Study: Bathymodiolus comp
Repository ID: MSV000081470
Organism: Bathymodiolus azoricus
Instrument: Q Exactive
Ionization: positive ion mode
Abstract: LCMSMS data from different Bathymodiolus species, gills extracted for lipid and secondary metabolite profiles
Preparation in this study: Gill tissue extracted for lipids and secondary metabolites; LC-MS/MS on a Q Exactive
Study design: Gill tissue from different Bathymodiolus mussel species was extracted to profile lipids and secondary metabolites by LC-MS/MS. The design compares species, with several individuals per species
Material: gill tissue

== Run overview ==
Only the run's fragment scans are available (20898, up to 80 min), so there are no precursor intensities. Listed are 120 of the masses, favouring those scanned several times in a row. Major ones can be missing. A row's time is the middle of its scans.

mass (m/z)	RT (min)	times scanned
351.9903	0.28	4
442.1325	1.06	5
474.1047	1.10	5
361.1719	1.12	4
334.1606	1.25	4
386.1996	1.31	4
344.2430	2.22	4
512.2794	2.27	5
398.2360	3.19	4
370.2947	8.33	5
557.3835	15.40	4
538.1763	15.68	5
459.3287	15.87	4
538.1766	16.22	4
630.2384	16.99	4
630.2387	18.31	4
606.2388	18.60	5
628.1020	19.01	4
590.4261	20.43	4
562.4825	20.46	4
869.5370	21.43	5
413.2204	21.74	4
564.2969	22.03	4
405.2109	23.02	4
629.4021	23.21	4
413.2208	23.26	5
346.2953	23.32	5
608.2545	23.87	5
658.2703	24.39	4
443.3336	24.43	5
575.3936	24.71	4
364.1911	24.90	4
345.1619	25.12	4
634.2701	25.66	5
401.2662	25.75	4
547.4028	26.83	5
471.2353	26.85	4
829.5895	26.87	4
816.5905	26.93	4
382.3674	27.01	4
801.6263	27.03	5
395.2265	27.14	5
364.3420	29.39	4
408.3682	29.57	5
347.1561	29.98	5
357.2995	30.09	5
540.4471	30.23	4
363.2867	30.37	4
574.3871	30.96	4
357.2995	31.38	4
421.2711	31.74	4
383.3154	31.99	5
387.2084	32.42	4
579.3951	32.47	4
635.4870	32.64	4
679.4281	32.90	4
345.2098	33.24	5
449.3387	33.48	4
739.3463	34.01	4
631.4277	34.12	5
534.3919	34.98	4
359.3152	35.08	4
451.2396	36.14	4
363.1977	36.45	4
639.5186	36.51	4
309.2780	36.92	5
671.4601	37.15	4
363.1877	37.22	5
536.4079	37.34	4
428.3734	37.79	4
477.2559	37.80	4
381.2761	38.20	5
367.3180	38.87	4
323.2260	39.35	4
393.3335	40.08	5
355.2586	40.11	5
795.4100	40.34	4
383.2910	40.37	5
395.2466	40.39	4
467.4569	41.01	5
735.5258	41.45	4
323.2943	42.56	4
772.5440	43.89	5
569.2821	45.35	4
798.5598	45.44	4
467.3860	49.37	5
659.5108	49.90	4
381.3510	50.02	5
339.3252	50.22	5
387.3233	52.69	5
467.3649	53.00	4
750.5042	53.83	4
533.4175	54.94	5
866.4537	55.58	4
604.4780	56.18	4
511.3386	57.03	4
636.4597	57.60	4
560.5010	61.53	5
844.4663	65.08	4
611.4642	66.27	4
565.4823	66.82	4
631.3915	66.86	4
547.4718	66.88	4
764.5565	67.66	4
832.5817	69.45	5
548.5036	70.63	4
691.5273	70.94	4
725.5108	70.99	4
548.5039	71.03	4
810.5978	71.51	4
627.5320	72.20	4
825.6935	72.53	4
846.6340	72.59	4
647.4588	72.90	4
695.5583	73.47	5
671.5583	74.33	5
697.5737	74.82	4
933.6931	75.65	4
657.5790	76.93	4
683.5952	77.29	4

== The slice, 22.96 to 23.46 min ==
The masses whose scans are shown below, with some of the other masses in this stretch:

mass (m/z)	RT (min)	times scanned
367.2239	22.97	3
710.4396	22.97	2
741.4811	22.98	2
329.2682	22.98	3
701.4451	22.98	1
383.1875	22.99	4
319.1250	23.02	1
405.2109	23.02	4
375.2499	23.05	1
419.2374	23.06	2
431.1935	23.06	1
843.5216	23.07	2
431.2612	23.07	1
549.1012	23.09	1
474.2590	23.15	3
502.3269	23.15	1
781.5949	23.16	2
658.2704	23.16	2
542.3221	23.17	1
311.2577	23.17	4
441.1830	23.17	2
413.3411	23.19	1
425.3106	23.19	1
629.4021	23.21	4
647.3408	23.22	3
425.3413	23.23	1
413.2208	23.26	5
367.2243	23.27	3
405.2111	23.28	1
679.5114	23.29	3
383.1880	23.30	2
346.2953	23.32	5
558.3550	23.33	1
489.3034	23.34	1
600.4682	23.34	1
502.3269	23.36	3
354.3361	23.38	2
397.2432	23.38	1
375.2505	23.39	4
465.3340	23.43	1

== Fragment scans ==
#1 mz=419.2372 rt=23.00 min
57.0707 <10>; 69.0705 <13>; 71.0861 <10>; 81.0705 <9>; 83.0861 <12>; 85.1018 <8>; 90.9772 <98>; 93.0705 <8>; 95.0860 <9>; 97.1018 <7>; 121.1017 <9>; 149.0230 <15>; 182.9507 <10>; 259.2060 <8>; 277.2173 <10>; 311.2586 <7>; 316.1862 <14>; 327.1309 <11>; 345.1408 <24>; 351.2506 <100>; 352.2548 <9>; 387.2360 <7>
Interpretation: Fragments with one fitting formula: 121.1017 C9H13+, 97.1018 C7H13+, 95.0860 C7H11+, 93.0705 C7H9+, 85.1018 C6H13+, 83.0861 C6H11+, 81.0705 C6H9+, 71.0861 C5H11+, 69.0705 C5H9+, 57.0707 C4H9+.

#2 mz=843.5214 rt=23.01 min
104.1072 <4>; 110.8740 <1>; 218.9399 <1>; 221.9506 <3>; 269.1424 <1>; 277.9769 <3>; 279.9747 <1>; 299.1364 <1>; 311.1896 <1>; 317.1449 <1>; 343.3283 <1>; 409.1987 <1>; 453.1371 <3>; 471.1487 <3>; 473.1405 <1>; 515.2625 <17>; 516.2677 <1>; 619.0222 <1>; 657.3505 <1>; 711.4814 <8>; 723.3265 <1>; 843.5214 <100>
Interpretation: Precursor loses C5H8O4 to 711.4814. Fragments with one fitting formula: 104.1072 C5H14NO+. Commonly read as 104.1072 (choline), though other structures fit.

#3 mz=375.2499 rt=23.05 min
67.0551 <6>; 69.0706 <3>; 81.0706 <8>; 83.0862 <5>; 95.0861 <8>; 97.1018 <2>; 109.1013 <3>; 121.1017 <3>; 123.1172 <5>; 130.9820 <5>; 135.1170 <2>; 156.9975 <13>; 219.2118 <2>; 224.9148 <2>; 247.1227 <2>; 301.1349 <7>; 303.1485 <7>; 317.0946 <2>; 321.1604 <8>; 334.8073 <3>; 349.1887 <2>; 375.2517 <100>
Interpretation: Best ion formula, uncertain: C21H36NaO4+. This ion alone may not settle the call.

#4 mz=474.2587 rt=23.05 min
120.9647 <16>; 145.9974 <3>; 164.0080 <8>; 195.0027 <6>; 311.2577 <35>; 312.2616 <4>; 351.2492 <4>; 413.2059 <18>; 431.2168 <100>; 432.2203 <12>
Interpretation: Tentatively the lipid LPE 16:1 (C21H42NO7P, [M+Na]+). Estimated probability 0.52.
Fragment ions:
164.0080: C2H8NNaO4P+
195.0027: C3H9NaO6P+
413.2059: C19H35NaO6P+ loss of C2H7NO
431.2168: C19H37NaO7P+ loss of C2H5N

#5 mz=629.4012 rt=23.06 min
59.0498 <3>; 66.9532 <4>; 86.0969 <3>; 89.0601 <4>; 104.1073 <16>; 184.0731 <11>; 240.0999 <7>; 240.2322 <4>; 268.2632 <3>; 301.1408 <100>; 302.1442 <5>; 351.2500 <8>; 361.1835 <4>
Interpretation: Candidate ion formulas, none certain: C32H57N2O10+ 0.11. Fragments with one fitting formula: 104.1073 C5H14NO+. Commonly read as 104.1073 (choline), though other structures fit.

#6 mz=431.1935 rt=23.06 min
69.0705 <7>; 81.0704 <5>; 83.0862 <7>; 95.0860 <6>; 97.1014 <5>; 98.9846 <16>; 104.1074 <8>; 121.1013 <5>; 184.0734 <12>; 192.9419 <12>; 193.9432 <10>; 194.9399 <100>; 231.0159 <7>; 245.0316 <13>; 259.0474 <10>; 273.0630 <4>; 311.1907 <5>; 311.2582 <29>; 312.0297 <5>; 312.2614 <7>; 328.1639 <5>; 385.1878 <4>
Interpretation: Fragments with one fitting formula: 104.1074 C5H14NO+, 97.1014 C7H13+, 95.0860 C7H11+, 83.0862 C6H11+, 81.0704 C6H9+, 69.0705 C5H9+.

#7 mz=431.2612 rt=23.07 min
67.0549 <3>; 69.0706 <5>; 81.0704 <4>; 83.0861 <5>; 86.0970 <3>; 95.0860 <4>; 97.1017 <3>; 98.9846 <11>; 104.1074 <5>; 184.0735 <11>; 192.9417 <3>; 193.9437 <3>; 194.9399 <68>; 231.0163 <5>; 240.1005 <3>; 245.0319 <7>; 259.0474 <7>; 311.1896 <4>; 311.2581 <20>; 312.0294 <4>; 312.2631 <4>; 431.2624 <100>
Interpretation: Fragments with one fitting formula: 104.1074 C5H14NO+, 95.0860 C7H11+, 83.0861 C6H11+, 81.0704 C6H9+, 69.0706 C5H9+.

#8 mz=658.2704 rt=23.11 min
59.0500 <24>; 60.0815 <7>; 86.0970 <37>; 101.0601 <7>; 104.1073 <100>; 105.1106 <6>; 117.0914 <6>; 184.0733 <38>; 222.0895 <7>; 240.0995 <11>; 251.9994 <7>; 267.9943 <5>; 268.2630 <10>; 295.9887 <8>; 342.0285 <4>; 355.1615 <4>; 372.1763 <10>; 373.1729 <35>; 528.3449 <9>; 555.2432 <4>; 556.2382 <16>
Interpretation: Fragments with one fitting formula: 117.0914 C6H13O2+, 104.1073 C5H14NO+, 101.0601 C5H9O2+, 86.0970 C5H12N+, 60.0815 C3H10N+, 59.0500 C3H7O+. Commonly read as 104.1073 (choline), though other structures fit.

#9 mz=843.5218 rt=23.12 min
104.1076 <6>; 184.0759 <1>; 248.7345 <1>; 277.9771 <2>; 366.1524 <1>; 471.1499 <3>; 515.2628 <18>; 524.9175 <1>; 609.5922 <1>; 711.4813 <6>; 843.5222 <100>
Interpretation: [M+H]+ of C43H74N2O14; best candidate, uncertain: Spiramycin, COC1C(O)CC(=O)OC(C)CC=CC=CC(OC2CCC(N(C)C)C(C)O2)C(C)CC(CC=O)C1OC1OC(C)C(OC2CC(C)(O)C(O)C(C)O2)C(N(C)C)C1O. This scan alone may not settle the call. Estimated probability 0.60.
Chance of each structure for C43H74N2O14 [M+H]+:
Spiramycin, COC1C(O)CC(=O)OC(C)CC=CC=CC(OC2CCC(N(C)C)C(C)O2)C(C)CC(CC=O)C1OC1OC(C)C(OC2CC(C)(O)C(O)C(C)O2)C(N(C)C)C1O (60%)
not listed (40%)
Fragment ions:
104.1076: C5H14NO+
184.0759: C12H10NO+
471.1499: C21H27O12+
515.2628: C24H39N2O10+
711.4813: C38H67N2O10+ loss of C5H8O4
843.5222: C43H75N2O14+ (precursor)

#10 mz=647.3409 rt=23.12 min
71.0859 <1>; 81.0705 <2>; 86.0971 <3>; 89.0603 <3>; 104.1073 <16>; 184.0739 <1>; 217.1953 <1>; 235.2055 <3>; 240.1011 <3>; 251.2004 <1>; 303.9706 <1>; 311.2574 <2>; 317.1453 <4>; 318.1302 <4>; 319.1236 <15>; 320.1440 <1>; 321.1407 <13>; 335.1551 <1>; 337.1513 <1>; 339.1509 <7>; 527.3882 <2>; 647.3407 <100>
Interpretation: Fragments with one fitting formula: 104.1073 C5H14NO+, 89.0603 C4H9O2+, 86.0971 C5H12N+, 81.0705 C6H9+, 71.0859 C5H11+. Commonly read as 104.1073 (choline), 89.0603 (polyethylene glycol unit), though other structures fit.

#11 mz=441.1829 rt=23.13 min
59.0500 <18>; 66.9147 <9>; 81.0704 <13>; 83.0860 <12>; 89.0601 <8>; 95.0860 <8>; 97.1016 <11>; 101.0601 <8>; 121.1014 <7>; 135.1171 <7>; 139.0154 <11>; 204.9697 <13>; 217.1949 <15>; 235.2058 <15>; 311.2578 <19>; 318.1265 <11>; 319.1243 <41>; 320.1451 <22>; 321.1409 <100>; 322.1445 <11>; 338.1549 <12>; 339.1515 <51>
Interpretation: Fragments with one fitting formula: 135.1171 C10H15+, 121.1014 C9H13+, 101.0601 C5H9O2+, 97.1016 C7H13+, 95.0860 C7H11+, 89.0601 C4H9O2+, 83.0860 C6H11+, 81.0704 C6H9+, 59.0500 C3H7O+.

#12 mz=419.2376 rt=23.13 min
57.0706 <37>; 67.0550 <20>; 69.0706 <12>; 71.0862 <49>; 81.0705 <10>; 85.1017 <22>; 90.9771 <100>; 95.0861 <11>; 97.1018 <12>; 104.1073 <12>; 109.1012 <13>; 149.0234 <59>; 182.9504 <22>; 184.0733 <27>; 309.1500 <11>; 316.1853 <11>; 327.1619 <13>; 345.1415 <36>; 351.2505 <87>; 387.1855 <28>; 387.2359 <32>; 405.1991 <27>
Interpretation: Fragments with one fitting formula: 109.1012 C8H13+, 104.1073 C5H14NO+, 97.1018 C7H13+, 95.0861 C7H11+, 85.1017 C6H13+, 81.0705 C6H9+, 71.0862 C5H11+, 69.0706 C5H9+, 67.0550 C5H7+, 57.0706 C4H9+.

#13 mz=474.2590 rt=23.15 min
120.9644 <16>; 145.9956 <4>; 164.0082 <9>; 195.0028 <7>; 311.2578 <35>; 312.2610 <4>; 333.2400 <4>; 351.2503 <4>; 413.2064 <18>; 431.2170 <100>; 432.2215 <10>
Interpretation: Tentatively the lipid LPE 16:1 (C21H42NO7P, [M+Na]+). Estimated probability 0.52.
Fragment ions:
164.0082: C2H8NNaO4P+
195.0028: C3H9NaO6P+
413.2064: C19H35NaO6P+ loss of C2H7NO
431.2170: C19H37NaO7P+ loss of C2H5N

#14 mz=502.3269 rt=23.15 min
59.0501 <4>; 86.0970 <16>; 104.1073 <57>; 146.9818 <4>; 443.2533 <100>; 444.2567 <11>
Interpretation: Ion C24H50NNaO6P+, likely [M+Na]+ of C24H50NO6P; structure open. Estimated probability 0.98. Likely class: Glycerophospholipids.
Fragment ions:
86.0970: C5H12N+
104.1073: C5H14NO+
146.9818: C2H5NaO4P+
443.2533: C21H41NaO6P+ loss of C3H9N

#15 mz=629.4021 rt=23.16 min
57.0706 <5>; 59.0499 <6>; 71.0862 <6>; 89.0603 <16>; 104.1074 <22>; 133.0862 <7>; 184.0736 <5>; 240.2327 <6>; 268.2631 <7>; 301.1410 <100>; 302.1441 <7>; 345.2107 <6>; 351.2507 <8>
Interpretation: Fragments with one fitting formula: 133.0862 C6H13O3+, 104.1074 C5H14NO+, 89.0603 C4H9O2+, 71.0862 C5H11+, 59.0499 C3H7O+. Commonly read as 104.1074 (choline), 89.0603 (polyethylene glycol unit), though other structures fit.

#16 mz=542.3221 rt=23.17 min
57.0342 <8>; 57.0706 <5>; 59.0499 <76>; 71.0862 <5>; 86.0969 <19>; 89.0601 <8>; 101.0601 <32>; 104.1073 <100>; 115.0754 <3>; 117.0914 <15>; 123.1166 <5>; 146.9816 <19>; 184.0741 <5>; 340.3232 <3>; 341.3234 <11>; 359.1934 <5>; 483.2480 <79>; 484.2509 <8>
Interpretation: Ion C26H50NNaO7P+, likely [M+Na]+ of C26H50NO7P; structure open. Estimated probability 0.97. Likely class: Glycerophospholipids.
Fragment ions:
57.0342: C3H5O+
57.0706: C4H9+
59.0499: C3H7O+
71.0862: C5H11+
86.0969: C5H12N+
101.0601: C5H9O2+
104.1073: C5H14NO+
117.0914: C6H13O2+
123.1166: C9H15+
146.9816: C2H5NaO4P+
483.2480: C23H41NaO7P+ loss of C3H9N

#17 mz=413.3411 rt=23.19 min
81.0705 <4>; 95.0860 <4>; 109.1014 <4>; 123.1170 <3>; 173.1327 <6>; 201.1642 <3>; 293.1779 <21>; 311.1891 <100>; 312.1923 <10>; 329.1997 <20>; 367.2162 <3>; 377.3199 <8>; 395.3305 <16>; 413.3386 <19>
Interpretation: Best ion formula, uncertain: C28H45O2+. Much of the strong signal is not assigned to this ion.

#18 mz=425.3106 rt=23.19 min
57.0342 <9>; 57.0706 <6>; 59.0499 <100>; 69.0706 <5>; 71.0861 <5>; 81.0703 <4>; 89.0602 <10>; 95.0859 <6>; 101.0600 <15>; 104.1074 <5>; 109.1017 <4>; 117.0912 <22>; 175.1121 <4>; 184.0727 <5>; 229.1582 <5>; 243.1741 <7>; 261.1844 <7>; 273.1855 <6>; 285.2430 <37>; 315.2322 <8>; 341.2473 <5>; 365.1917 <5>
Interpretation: Likely PPG (7), CC(O)COC(C)COC(C)COC(C)COC(C)COC(C)COC(C)CO or a close isomer (C21H44O8, [M+H]+). Estimated probability 0.90. Likely class: Organooxygen compounds.
Chance of each structure for C21H44O8 [M+H]+:
PPG (7), CC(O)COC(C)COC(C)COC(C)COC(C)COC(C)COC(C)CO (31%)
CC(O)COCC(C)OCC(C)OCC(C)OCC(C)OCC(C)OCC(C)O (6%)
not listed (63%)
Fragment ions:
57.0342: C3H5O+
57.0706: C4H9+
59.0499: C3H7O+
69.0706: C5H9+
71.0861: C5H11+
81.0703: C6H9+
89.0602: C4H9O2+
95.0859: C7H11+
101.0600: C5H9O2+
109.1017: C8H13+
117.0912: C6H13O2+
175.1121: C12H15O+

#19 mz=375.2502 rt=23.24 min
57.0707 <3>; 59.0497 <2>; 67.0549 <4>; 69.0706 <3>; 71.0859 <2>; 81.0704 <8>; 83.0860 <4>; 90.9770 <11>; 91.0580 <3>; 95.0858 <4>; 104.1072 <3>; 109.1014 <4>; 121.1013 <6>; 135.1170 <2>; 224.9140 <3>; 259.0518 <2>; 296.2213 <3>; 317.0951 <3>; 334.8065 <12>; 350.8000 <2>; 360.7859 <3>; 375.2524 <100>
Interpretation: Fragments with one fitting formula: 135.1170 C10H15+, 121.1013 C9H13+, 109.1014 C8H13+, 104.1072 C5H14NO+, 95.0858 C7H11+, 83.0860 C6H11+, 81.0704 C6H9+, 71.0859 C5H11+, 69.0706 C5H9+, 67.0549 C5H7+, 59.0497 C3H7O+, 57.0707 C4H9+. Commonly read as 104.1072 (choline), though other structures fit.

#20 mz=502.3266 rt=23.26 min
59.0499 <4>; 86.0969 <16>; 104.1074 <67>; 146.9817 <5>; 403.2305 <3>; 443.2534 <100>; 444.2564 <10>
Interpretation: Ion C24H50NNaO6P+, likely [M+Na]+ of C24H50NO6P; structure open. Estimated probability 0.98. Likely class: Glycerophospholipids.
Fragment ions:
86.0969: C5H12N+
104.1074: C5H14NO+
146.9817: C2H5NaO4P+
443.2534: C21H41NaO6P+ loss of C3H9N

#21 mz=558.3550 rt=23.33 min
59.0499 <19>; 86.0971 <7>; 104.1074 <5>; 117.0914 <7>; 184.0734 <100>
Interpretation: Lipid: LPC 21:4 (C29H52NO7P, [M+H]+).
Fragment ions:
59.0499: C3H7O+
86.0971: C5H12N+
104.1074: C5H14NO+
117.0914: C6H13O2+
184.0734: C5H15NO4P+

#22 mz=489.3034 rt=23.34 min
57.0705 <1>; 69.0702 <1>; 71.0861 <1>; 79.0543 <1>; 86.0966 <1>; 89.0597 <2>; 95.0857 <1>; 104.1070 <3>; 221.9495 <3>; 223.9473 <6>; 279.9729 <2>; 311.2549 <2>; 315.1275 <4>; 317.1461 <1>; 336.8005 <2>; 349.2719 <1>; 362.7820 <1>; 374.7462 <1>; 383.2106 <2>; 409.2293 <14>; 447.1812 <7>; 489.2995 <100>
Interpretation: Fragments with one fitting formula: 104.1070 C5H14NO+, 95.0857 C7H11+, 89.0597 C4H9O2+, 86.0966 C5H12N+, 79.0543 C6H7+, 71.0861 C5H11+, 69.0702 C5H9+, 57.0705 C4H9+. Commonly read as 104.1070 (choline), though other structures fit.

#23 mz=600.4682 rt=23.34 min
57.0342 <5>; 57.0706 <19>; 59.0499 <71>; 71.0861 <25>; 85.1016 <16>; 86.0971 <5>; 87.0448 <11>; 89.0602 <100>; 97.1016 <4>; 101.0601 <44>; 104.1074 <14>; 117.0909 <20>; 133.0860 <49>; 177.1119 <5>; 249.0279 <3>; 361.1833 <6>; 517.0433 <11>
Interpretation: Polidocanol, CCCCCCCCCCCCOCCOCCOCCOCCOCCOCCOCCOCCOCCO or a close isomer (C30H62O10, [M+NH4]+). Estimated probability 0.98. Likely class: Organooxygen compounds.
Chance of each structure for C30H62O10 [M+NH4]+:
Polidocanol, CCCCCCCCCCCCOCCOCCOCCOCCOCCOCCOCCOCCOCCO (39%)
CCCCCCCCCCOCC(C)OCC(C)OCCOCCOCCOCCOCCOCCOCCO (34%)
not listed (27%)
Fragment ions:
57.0342: C3H5O+
57.0706: C4H9+
59.0499: C3H7O+
71.0861: C5H11+
85.1016: C6H13+
87.0448: C4H7O2+
89.0602: C4H9O2+
97.1016: C7H13+
101.0601: C5H9O2+
117.0909: C6H13O2+
133.0860: C6H13O3+
177.1119: C8H17O4+

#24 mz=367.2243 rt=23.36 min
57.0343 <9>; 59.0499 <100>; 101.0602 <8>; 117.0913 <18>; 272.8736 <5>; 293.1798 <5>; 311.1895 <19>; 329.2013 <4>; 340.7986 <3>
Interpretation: Likely the lipid MG 16:1 (C19H36O4, [M+K]+). This ion alone may not settle the call. Estimated probability 0.81.
Fragment ions:
57.0343: C3H5O+
59.0499: C3H7O+
101.0602: C5H9O2+
117.0913: C6H13O2+

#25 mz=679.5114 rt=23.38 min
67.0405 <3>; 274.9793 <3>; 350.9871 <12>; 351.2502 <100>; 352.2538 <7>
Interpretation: Appears at about the same time as scan 24, and the two masses fit one molecule, C19H36O4, as [M+K]+ there and [2M+Na]+ here. Likely the lipid MG 16:1 (C19H36O4, [2M+Na]+). This ion alone may not settle the call. Estimated probability 0.84.
Fragment ions:
351.2502: C19H36NaO4+

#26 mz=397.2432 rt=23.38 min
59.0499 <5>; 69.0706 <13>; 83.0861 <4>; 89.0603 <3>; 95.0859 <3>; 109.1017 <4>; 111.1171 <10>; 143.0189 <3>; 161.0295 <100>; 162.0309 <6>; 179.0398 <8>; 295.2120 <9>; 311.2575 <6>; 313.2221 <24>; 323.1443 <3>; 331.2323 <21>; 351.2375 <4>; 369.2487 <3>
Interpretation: Fragments with one fitting formula: 111.1171 C8H15+, 69.0706 C5H9+, 59.0499 C3H7O+.

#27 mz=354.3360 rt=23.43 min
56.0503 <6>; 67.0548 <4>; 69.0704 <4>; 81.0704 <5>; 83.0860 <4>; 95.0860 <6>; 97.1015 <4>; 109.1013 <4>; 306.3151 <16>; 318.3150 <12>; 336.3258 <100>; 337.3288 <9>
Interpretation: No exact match. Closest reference: SPB 17:1;O2 ([M+H]+ 286.2741), shifted by +68.0626 (+C5H8). That gives C22H43NO2 ([M+H]+). The formula is firmer than the structure.
Fragment ions:
56.0503: C3H6N+
67.0548: C5H7+
69.0704: C5H9+
81.0704: C6H9+
83.0860: C6H11+
95.0860: C7H11+
97.1015: C7H13+
109.1013: C8H13+
306.3151: C21H40N+ loss of CH4O2
318.3150: C22H40N+ loss of 2 H2O
336.3258: C22H42NO+ loss of H2O

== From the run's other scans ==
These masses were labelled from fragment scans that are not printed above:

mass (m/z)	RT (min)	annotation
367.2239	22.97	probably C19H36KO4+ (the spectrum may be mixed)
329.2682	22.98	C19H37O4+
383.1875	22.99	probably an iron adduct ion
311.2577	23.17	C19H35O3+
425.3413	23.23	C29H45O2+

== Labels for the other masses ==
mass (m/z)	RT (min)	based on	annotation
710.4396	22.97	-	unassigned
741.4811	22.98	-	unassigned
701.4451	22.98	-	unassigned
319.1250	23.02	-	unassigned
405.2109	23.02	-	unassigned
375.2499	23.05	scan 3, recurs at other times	tentatively C21H36NaO4+ (perhaps background, or a peak's tail)
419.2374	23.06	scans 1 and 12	unassigned
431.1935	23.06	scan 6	unassigned
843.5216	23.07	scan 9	tentatively Spiramycin, C43H74N2O14 [M+H]+
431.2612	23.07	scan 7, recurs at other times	unassigned (perhaps background, or a peak's tail)
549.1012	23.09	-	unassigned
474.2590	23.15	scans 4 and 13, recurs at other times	tentatively LPE 16:1, C21H42NO7P [M+Na]+ (perhaps background, or a peak's tail)
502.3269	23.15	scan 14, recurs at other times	probably C24H50NO6P [M+Na]+ (perhaps background, or a peak's tail)
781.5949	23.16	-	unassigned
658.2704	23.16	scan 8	unassigned
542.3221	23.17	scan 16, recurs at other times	probably C26H50NO7P [M+Na]+ (perhaps background, or a peak's tail)
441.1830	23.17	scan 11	unassigned
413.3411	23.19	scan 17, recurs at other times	tentatively C28H45O2+ (the spectrum may be mixed) (perhaps background, or a peak's tail)
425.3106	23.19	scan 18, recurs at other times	likely PPG (7) or an isomer, C21H44O8 [M+H]+, usually a lab contaminant (perhaps background, or a peak's tail)
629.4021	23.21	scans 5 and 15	unassigned
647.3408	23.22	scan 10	unassigned
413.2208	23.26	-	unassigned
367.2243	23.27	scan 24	likely MG 16:1, C19H36O4 [M+K]+
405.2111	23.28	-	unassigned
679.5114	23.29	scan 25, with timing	probably [2M+Na]+ of the molecule that gives 367.2243 (likely MG 16:1)
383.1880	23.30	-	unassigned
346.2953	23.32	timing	probably [M+NH4]+ of the molecule that gives 367.2243 (likely MG 16:1)
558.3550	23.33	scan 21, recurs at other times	LPC 21:4, C29H52NO7P [M+H]+ (perhaps background, or a peak's tail)
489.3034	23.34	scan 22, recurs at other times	unassigned (perhaps background, or a peak's tail)
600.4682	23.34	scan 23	Polidocanol or an isomer, C30H62O10 [M+NH4]+, usually a lab contaminant
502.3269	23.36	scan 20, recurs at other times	probably C24H50NO6P [M+Na]+ (perhaps background, or a peak's tail)
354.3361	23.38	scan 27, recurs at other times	probably C22H43NO2 [M+H]+ (perhaps background, or a peak's tail)
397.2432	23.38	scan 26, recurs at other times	unassigned (perhaps background, or a peak's tail)
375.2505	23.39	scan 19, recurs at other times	unassigned (perhaps background, or a peak's tail)
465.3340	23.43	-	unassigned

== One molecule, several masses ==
- At 23.27 min, 3 masses probably come from one molecule, likely MG 16:1 (C19H36O4): 367.2243 [M+K]+, 346.2953 [M+NH4]+ and 679.5114 [2M+Na]+.